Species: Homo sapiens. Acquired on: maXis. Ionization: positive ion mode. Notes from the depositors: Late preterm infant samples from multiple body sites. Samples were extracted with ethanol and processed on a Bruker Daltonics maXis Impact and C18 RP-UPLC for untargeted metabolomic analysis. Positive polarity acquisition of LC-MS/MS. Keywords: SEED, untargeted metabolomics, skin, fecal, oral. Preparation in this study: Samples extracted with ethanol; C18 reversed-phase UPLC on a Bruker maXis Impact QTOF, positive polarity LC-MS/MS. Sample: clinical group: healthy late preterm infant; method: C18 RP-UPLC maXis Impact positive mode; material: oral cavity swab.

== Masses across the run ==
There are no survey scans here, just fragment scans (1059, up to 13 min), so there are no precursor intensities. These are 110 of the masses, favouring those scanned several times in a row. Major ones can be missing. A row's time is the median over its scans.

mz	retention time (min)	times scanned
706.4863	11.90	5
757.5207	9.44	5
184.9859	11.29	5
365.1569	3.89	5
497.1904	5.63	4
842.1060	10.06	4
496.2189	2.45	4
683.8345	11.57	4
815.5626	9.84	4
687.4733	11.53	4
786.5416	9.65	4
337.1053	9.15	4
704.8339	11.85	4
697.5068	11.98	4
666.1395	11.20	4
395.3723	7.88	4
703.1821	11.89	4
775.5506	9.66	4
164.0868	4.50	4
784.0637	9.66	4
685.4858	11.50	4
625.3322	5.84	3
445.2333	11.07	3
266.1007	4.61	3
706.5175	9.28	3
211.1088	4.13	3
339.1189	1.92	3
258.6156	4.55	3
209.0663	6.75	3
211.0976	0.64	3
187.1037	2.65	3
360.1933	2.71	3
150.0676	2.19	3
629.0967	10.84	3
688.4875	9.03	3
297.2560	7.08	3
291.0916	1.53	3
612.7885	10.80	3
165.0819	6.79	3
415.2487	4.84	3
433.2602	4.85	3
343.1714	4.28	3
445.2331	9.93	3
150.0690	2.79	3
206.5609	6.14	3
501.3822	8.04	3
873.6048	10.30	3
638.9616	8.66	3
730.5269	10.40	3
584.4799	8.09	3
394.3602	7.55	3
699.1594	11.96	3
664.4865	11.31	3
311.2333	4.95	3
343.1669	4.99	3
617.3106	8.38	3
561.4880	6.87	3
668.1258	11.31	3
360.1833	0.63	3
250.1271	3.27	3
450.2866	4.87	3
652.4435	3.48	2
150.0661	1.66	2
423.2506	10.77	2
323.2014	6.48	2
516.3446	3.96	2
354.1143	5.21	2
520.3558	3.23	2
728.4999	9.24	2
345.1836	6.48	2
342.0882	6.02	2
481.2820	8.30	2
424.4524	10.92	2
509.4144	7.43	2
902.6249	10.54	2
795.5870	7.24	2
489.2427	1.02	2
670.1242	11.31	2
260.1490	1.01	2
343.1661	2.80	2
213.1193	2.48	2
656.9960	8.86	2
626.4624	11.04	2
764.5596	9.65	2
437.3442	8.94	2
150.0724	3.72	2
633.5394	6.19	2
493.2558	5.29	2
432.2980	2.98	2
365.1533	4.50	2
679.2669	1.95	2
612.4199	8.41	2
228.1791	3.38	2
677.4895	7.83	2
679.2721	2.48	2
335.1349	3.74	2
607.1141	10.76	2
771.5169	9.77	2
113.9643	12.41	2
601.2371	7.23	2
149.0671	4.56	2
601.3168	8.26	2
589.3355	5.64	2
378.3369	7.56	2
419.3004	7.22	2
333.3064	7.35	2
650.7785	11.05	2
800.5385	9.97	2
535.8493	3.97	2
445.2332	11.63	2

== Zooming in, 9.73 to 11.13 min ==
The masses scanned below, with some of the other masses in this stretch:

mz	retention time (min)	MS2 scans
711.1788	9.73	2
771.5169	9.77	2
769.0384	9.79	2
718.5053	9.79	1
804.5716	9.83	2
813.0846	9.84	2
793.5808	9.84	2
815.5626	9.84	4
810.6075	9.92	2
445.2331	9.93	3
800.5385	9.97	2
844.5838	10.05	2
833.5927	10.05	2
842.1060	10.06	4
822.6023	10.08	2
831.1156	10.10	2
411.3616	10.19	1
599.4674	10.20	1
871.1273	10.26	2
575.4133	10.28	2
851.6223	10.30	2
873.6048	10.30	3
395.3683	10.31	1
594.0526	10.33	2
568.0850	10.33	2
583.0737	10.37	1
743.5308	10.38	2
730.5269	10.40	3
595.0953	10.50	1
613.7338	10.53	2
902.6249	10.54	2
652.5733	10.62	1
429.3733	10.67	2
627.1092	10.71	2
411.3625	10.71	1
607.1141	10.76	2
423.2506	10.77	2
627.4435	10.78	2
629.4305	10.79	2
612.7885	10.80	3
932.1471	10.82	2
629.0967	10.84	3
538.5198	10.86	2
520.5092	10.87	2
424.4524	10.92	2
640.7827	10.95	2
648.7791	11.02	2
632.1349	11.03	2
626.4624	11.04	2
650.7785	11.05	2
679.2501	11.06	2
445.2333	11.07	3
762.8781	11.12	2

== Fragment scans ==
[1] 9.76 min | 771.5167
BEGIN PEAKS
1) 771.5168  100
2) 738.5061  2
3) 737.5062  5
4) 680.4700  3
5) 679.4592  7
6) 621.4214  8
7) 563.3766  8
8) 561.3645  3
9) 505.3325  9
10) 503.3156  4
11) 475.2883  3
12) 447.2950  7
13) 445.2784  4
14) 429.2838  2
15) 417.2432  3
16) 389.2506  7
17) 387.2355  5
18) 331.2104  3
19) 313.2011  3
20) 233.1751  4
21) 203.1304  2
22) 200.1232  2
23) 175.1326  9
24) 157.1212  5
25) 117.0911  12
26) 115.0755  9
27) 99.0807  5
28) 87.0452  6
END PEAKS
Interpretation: Tentative composition C42H76O10P+.
Peak assignments: 771.5168 precursor; 679.4592 C35H68O10P+ loss of C7H8; 505.3325 C26H50O7P+; 503.3156 C26H48O7P+; 429.2838 C23H41O7+; 313.2011 C17H29O5+; 233.1751 C12H25O4+; 203.1304 C10H19O4+; 175.1326 C9H19O3+; 157.1212 C9H17O2+; 117.0911 C6H13O2+; 115.0755 C6H11O2+; 99.0807 C6H11O+; 87.0452 C4H7O2+

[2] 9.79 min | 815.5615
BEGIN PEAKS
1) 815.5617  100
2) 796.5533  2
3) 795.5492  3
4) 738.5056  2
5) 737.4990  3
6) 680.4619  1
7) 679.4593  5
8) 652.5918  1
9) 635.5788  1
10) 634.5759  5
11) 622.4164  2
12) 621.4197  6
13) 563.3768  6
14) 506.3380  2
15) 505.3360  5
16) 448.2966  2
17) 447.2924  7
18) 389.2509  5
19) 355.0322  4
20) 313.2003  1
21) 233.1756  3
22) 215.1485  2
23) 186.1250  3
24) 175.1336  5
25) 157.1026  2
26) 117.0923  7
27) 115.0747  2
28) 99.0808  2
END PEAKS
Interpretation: Tentative composition C46H81NaO8P+. Another ion of the same compound would help confirm this. (p = 0.52).
Peak assignments: 233.1756 C12H25O4+; 175.1336 C9H19O3+; 157.1026 C12H13+; 117.0923 C6H13O2+; 115.0747 C6H11O2+; 99.0808 C6H11O+

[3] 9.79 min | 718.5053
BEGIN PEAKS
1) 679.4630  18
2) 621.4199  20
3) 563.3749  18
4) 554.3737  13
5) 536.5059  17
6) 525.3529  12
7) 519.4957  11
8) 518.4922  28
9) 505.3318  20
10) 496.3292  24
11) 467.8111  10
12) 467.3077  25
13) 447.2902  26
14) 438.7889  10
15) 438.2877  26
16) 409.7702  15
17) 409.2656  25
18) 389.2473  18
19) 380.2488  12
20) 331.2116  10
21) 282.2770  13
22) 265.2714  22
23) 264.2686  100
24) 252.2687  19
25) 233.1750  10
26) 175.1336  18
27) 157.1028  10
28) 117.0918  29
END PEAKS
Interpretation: Candidate ion formulas, none certain: C38H73NO9P+ 0.22.

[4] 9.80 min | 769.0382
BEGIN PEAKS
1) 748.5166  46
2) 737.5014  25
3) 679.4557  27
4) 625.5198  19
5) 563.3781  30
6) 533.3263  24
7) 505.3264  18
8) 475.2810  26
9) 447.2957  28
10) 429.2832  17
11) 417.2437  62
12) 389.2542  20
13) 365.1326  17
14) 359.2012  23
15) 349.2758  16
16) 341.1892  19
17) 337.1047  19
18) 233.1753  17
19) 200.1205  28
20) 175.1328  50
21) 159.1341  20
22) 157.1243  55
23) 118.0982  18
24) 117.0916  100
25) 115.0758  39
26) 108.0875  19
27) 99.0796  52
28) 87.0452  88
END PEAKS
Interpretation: Fragments with one fitting formula: 118.0982 C4H12N3O+, 87.0452 C4H7O2+.

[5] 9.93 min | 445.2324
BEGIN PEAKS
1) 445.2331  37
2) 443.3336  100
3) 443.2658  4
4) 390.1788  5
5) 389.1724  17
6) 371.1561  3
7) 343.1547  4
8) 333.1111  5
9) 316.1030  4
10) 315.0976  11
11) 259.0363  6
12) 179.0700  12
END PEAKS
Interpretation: Tentative composition C20H39NaO7P+. Much of the strong signal is not assigned to this ion.

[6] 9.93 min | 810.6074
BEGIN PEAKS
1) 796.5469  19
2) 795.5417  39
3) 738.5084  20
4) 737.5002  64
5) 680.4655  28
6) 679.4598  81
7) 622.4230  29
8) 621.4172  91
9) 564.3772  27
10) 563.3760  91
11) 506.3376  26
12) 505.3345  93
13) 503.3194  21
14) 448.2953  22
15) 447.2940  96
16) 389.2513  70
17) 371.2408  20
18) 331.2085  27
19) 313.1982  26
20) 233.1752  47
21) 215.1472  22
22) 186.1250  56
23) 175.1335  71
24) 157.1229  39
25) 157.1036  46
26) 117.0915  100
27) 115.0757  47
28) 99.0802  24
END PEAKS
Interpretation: Ion C46H85NO8P+, likely [M+H]+ of C46H84NO8P; structure open. (p = 0.86). Likely class: Glycerophospholipids. This scan alone may not settle the call.
Peak assignments: 738.5084 C41H73NO8P+ loss of C5H12; 563.3760 C29H56O8P+; 505.3345 C26H50O7P+; 503.3194 C26H48O7P+; 313.1982 C24H25+; 233.1752 C12H25O4+; 175.1335 C9H19O3+; 157.1229 C9H17O2+; 157.1036 C12H13+; 117.0915 C6H13O2+; 115.0757 C6H11O2+; 99.0802 C6H11O+

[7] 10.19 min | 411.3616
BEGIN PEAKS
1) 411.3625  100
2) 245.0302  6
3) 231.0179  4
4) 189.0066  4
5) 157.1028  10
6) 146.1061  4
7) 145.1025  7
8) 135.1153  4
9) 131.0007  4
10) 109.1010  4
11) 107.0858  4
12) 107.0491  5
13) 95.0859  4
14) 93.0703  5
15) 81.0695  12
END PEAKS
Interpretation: The ion is C29H47O+. This scan alone may not settle the call. (p = 0.93).
Candidates for C29H46O [M+H]+, with the chance of each: CC(=CCC(C)C1CC1C)C1CCC2C3CC=C4CC(O)CCC4(C)C3CCC12C 0.05; C=C(C(C)C)C1CC1C(C)C1CCC2C3CC=C4CC(O)CCC4(C)C3CCC12C 0.04; 22-Dehydroclerosterol, C=C(C)C(C=CC(C)C1CCC2C3CC=C4CC(O)CCC4(C)C3CCC12C)CC 0.04; CC(C)=C1C(C)C1CC(C)C1CCC2C3CC=C4CC(O)CCC4(C)C3CCC12C 0.03; other 0.84
Peak assignments: 411.3625 precursor; 157.1028 C12H13+; 145.1025 C11H13+; 109.1010 C8H13+; 107.0858 C8H11+; 107.0491 C7H7O+; 95.0859 C7H11+; 93.0703 C7H9+; 81.0695 C6H9+

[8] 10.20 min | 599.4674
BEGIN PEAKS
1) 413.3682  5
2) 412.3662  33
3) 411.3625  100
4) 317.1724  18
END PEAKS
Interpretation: Ion C38H63O5+, likely [M+H]+ of C38H62O5; structure open. (p = 0.74).
Candidates for C38H62O5 [M+H]+, with the chance of each: CCC(CCC(C)C1CCC2C3C(=O)C=C4CC(OC(=O)CCCCCCCC(=O)O)CCC4(C)C3CCC12C)C(C)C (in silico) 0.15; other 0.85
Peak assignments: 411.3625 C29H47O+ loss of C9H16O4

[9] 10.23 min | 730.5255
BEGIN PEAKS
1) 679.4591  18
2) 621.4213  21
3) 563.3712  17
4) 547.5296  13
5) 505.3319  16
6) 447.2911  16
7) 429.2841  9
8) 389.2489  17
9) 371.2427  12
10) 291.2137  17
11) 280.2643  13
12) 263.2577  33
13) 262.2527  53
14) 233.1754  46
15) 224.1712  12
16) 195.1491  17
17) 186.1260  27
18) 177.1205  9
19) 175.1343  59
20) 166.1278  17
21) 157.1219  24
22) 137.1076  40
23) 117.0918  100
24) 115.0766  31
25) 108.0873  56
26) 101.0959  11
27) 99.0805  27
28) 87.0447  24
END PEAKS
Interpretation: Fragments with one fitting formula: 87.0447 C4H7O2+.

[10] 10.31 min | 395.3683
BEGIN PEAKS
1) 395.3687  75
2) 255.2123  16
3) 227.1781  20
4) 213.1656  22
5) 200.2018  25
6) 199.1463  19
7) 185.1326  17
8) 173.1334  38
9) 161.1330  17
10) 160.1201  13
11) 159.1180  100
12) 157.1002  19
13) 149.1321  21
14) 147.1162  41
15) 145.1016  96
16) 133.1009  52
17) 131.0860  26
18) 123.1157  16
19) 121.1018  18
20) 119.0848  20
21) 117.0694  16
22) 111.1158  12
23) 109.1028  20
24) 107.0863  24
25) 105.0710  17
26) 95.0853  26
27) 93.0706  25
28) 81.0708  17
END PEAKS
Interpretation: Tentative composition C29H47+. (p = 0.88). Likely class: Steroids and steroid derivatives.
Candidates, with the chance of each: Ikshusterol, CCC(CCC(C)C1CCC2C3C(O)C=C4CC(O)CCC4(C)C3CCC12C)C(C)C as [M+H-2H2O]+ 0.19; Stigmast-4-ene-3,6-diol, CCC(CCC(C)C1CCC2C3CC(O)C4=CC(O)CCC4(C)C3CCC12C)C(C)C as [M+H-2H2O]+ 0.04; CCC(CCC(C)C1CCC2C3C=CC4=CC=CCC4(C)C3CCC12C)C(C)C as [M+H]+ 0.04; other 0.73
Peak assignments: 395.3687 precursor; 255.2123 C19H27+ loss of C10H20; 227.1781 C17H23+ loss of C12H24; 213.1656 C16H21+ loss of C13H26; 185.1326 C14H17+; 173.1334 C13H17+; 161.1330 C12H17+; 159.1180 C12H15+; 157.1002 C12H13+; 149.1321 C11H17+; 147.1162 C11H15+; 145.1016 C11H13+; 133.1009 C10H13+; 131.0860 C10H11+; 123.1157 C9H15+; 121.1018 C9H13+; 119.0848 C9H11+; 117.0694 C9H9+; 111.1158 C8H15+; 109.1028 C8H13+; 107.0863 C8H11+; 105.0710 C8H9+; 95.0853 C7H11+; 93.0706 C7H9+; 81.0708 C6H9+

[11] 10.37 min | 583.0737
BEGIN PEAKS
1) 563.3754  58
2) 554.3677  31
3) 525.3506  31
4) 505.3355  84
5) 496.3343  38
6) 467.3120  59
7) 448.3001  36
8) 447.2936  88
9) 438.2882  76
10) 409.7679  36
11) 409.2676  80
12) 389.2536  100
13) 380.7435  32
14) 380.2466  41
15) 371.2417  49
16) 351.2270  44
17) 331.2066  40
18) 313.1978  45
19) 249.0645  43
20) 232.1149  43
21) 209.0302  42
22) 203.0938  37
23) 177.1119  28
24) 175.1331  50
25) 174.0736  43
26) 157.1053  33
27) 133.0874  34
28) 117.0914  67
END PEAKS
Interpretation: Not annotated.

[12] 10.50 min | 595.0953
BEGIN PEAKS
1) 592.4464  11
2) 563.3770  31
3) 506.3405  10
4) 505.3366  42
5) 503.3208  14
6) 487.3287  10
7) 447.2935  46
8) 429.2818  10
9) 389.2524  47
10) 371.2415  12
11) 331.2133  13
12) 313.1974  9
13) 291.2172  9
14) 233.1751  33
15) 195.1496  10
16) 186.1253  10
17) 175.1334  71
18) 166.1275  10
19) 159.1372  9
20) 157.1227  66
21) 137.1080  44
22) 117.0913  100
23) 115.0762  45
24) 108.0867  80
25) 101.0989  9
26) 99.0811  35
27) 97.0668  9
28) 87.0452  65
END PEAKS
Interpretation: Fragments with one fitting formula: 97.0668 C6H9O+, 87.0452 C4H7O2+.

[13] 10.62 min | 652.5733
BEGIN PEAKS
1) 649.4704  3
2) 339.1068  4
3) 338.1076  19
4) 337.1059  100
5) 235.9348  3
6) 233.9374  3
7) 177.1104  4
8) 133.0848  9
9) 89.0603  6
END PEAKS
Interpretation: Ion C36H78NO8+, likely [M+NH4]+ of C36H74O8; structure open.

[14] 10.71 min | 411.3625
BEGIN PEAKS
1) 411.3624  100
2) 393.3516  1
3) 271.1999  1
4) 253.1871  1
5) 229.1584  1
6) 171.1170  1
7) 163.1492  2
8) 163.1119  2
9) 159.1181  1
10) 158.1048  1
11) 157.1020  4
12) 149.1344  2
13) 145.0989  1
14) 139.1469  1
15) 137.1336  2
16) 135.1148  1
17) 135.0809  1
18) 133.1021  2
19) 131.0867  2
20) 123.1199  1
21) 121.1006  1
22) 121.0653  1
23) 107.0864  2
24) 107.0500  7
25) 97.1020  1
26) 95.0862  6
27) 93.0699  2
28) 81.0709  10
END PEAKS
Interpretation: Ion C29H47O+, likely [M+H]+ of C29H46O; structure open. (p = 0.82). Likely class: Steroids and steroid derivatives.
Candidates for C29H46O [M+H]+, with the chance of each: CCC(CCC(C)C1CCC2C3CC=C4CC(=O)C=CC4(C)C3CCC12C)C(C)C 0.08; Stigmasta-3,5-dien-7-one, CCC(CCC(C)C1CCC2C3C(=O)C=C4C=CCCC4(C)C3CCC12C)C(C)C 0.05; CCC(CCC(C)C1CCC2C3CC(=O)C4=CC=CCC4(C)C3CCC12C)C(C)C 0.04; other 0.83
Peak assignments: 411.3624 precursor; 393.3516 C29H45+ loss of H2O; 229.1584 C16H21O+ loss of C13H26; 171.1170 C13H15+; 163.1492 C12H19+; 163.1119 C11H15O+; 159.1181 C12H15+; 157.1020 C12H13+; 149.1344 C11H17+; 137.1336 C10H17+; 135.0809 C9H11O+; 133.1021 C10H13+; 131.0867 C10H11+; 121.1006 C9H13+; 121.0653 C8H9O+; 107.0864 C8H11+; 107.0500 C7H7O+; 97.1020 C7H13+; 95.0862 C7H11+; 93.0699 C7H9+; 81.0709 C6H9+

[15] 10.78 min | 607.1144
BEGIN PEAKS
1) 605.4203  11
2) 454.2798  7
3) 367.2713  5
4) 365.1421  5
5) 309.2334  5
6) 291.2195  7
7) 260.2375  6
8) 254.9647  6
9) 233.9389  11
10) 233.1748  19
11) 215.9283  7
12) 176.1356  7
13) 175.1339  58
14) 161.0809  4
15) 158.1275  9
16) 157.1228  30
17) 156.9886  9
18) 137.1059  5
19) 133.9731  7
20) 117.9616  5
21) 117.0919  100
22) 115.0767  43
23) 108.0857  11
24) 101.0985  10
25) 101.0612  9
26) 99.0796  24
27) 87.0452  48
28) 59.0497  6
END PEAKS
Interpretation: Fragments with one fitting formula: 87.0452 C4H7O2+, 59.0497 C3H7O+.

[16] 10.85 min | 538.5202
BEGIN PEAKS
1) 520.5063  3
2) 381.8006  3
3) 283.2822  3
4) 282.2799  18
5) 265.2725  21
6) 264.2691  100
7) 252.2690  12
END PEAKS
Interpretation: Fragments are those of a ceramide. Mass fits Cer 18:1;O2/16:0, C34H67NO3, as [M+H]+.
Peak assignments: 282.2799 C18H36NO+; 264.2691 C18H34N+; 252.2690 C17H34N+

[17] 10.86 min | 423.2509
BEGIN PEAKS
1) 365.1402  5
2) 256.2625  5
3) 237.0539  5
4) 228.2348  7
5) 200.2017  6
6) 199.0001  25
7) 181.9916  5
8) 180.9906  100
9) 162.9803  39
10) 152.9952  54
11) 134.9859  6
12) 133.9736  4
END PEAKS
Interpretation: [M+H]+ of C20H39O7P; best candidate, uncertain: dibutyl 2-dibutoxyphosphorylbutanedioate, CCCCOC(=O)CC(C(=O)OCCCC)P(=O)(OCCCC)OCCCC. This scan alone may not settle the call. (p = 0.58).
Candidates for C20H39O7P [M+H]+, with the chance of each: dibutyl 2-dibutoxyphosphorylbutanedioate, CCCCOC(=O)CC(C(=O)OCCCC)P(=O)(OCCCC)OCCCC 0.58; other 0.42
Peak assignments: 237.0539 C8H14O6P+ loss of C12H26O; 199.0001 C4H8O7P+; 180.9906 C4H6O6P+; 162.9803 C4H4O5P+; 152.9952 C3H6O5P+; 134.9859 C3H4O4P+

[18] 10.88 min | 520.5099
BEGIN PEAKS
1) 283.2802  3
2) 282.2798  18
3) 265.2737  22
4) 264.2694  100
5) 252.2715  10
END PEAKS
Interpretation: Elutes with scan 16, and together they fit one molecule, C34H67NO3, as [M+H]+ there and [M+H-H2O]+ here. Level 3: Cer 18:1;O2/16:0 | C34H67NO3 | [M+H-H2O]+.
Peak assignments: 282.2798 C18H36NO+; 264.2694 C18H34N+; 252.2715 C17H34N+

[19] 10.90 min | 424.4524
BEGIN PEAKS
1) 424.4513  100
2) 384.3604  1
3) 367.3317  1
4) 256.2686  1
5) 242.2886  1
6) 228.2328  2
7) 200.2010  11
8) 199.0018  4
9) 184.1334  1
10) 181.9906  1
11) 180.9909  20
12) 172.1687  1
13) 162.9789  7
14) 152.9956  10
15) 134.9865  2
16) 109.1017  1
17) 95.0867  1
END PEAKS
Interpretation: The ion is C28H58NO+. This scan alone may not settle the call.

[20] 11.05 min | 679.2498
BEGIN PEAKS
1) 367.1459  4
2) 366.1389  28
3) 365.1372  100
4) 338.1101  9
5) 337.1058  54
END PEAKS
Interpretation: Candidate ion formulas, none certain: C29H43O18+ 0.12.

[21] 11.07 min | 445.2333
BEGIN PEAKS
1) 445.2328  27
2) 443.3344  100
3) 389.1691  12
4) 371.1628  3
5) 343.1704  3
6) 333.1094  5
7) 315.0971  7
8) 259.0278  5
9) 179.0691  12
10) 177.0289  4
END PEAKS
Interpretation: Tentative composition C20H39NaO7P+. Much of the strong signal is not assigned to this ion.

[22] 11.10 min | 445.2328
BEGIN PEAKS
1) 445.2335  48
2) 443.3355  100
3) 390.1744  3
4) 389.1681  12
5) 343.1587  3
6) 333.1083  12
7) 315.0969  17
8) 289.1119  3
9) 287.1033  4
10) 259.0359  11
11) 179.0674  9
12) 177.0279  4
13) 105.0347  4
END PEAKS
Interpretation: Tentative composition C20H39NaO7P+.

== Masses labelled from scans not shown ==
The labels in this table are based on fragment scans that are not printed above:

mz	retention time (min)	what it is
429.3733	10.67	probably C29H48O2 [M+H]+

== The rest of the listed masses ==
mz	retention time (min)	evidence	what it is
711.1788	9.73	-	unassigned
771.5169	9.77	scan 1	tentatively C42H76O10P+
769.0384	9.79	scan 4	unassigned
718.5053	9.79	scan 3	unassigned
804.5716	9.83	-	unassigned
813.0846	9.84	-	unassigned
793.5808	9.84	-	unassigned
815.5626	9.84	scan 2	tentatively C46H81NaO8P+
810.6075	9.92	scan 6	probably C46H84NO8P [M+H]+
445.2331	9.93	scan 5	tentatively C20H39NaO7P+ (the spectrum may be mixed)
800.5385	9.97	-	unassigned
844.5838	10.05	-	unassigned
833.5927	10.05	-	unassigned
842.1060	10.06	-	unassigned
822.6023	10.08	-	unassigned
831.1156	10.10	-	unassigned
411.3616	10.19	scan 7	probably C29H47O+
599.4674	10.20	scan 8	probably C38H62O5 [M+H]+
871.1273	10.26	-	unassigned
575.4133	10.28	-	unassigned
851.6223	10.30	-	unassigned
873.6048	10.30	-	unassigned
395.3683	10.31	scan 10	tentatively C29H47+
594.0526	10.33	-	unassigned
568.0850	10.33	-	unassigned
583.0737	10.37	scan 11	unassigned
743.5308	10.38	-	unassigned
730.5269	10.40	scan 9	unassigned
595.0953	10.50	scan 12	unassigned
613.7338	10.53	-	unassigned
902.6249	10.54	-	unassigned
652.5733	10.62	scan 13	probably C36H74O8 [M+NH4]+
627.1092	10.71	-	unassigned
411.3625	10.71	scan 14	probably C29H46O [M+H]+
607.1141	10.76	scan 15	unassigned
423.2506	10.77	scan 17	tentatively dibutyl 2-dibutoxyphosphorylbutanedioate, C20H39O7P [M+H]+, usually a lab contaminant
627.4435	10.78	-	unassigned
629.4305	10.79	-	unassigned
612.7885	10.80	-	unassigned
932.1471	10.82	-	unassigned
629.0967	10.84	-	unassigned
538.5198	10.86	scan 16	Cer 18:1;O2/16:0, C34H67NO3 [M+H]+
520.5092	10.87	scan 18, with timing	probably [M+H-H2O]+ of the molecule that gives 538.5198 (Cer 18:1;O2/16:0)
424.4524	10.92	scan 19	probably C28H58NO+
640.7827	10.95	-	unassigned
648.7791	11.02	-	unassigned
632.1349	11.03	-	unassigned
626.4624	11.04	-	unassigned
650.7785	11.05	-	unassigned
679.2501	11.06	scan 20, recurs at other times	unassigned (perhaps background, or a peak's tail)
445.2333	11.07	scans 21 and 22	tentatively C20H39NaO7P+ (the spectrum may be mixed)
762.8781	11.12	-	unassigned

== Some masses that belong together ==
- At 10.86 min, 2 masses probably come from one molecule, Cer 18:1;O2/16:0 (C34H67NO3): 538.5198 [M+H]+ and 520.5092 [M+H-H2O]+.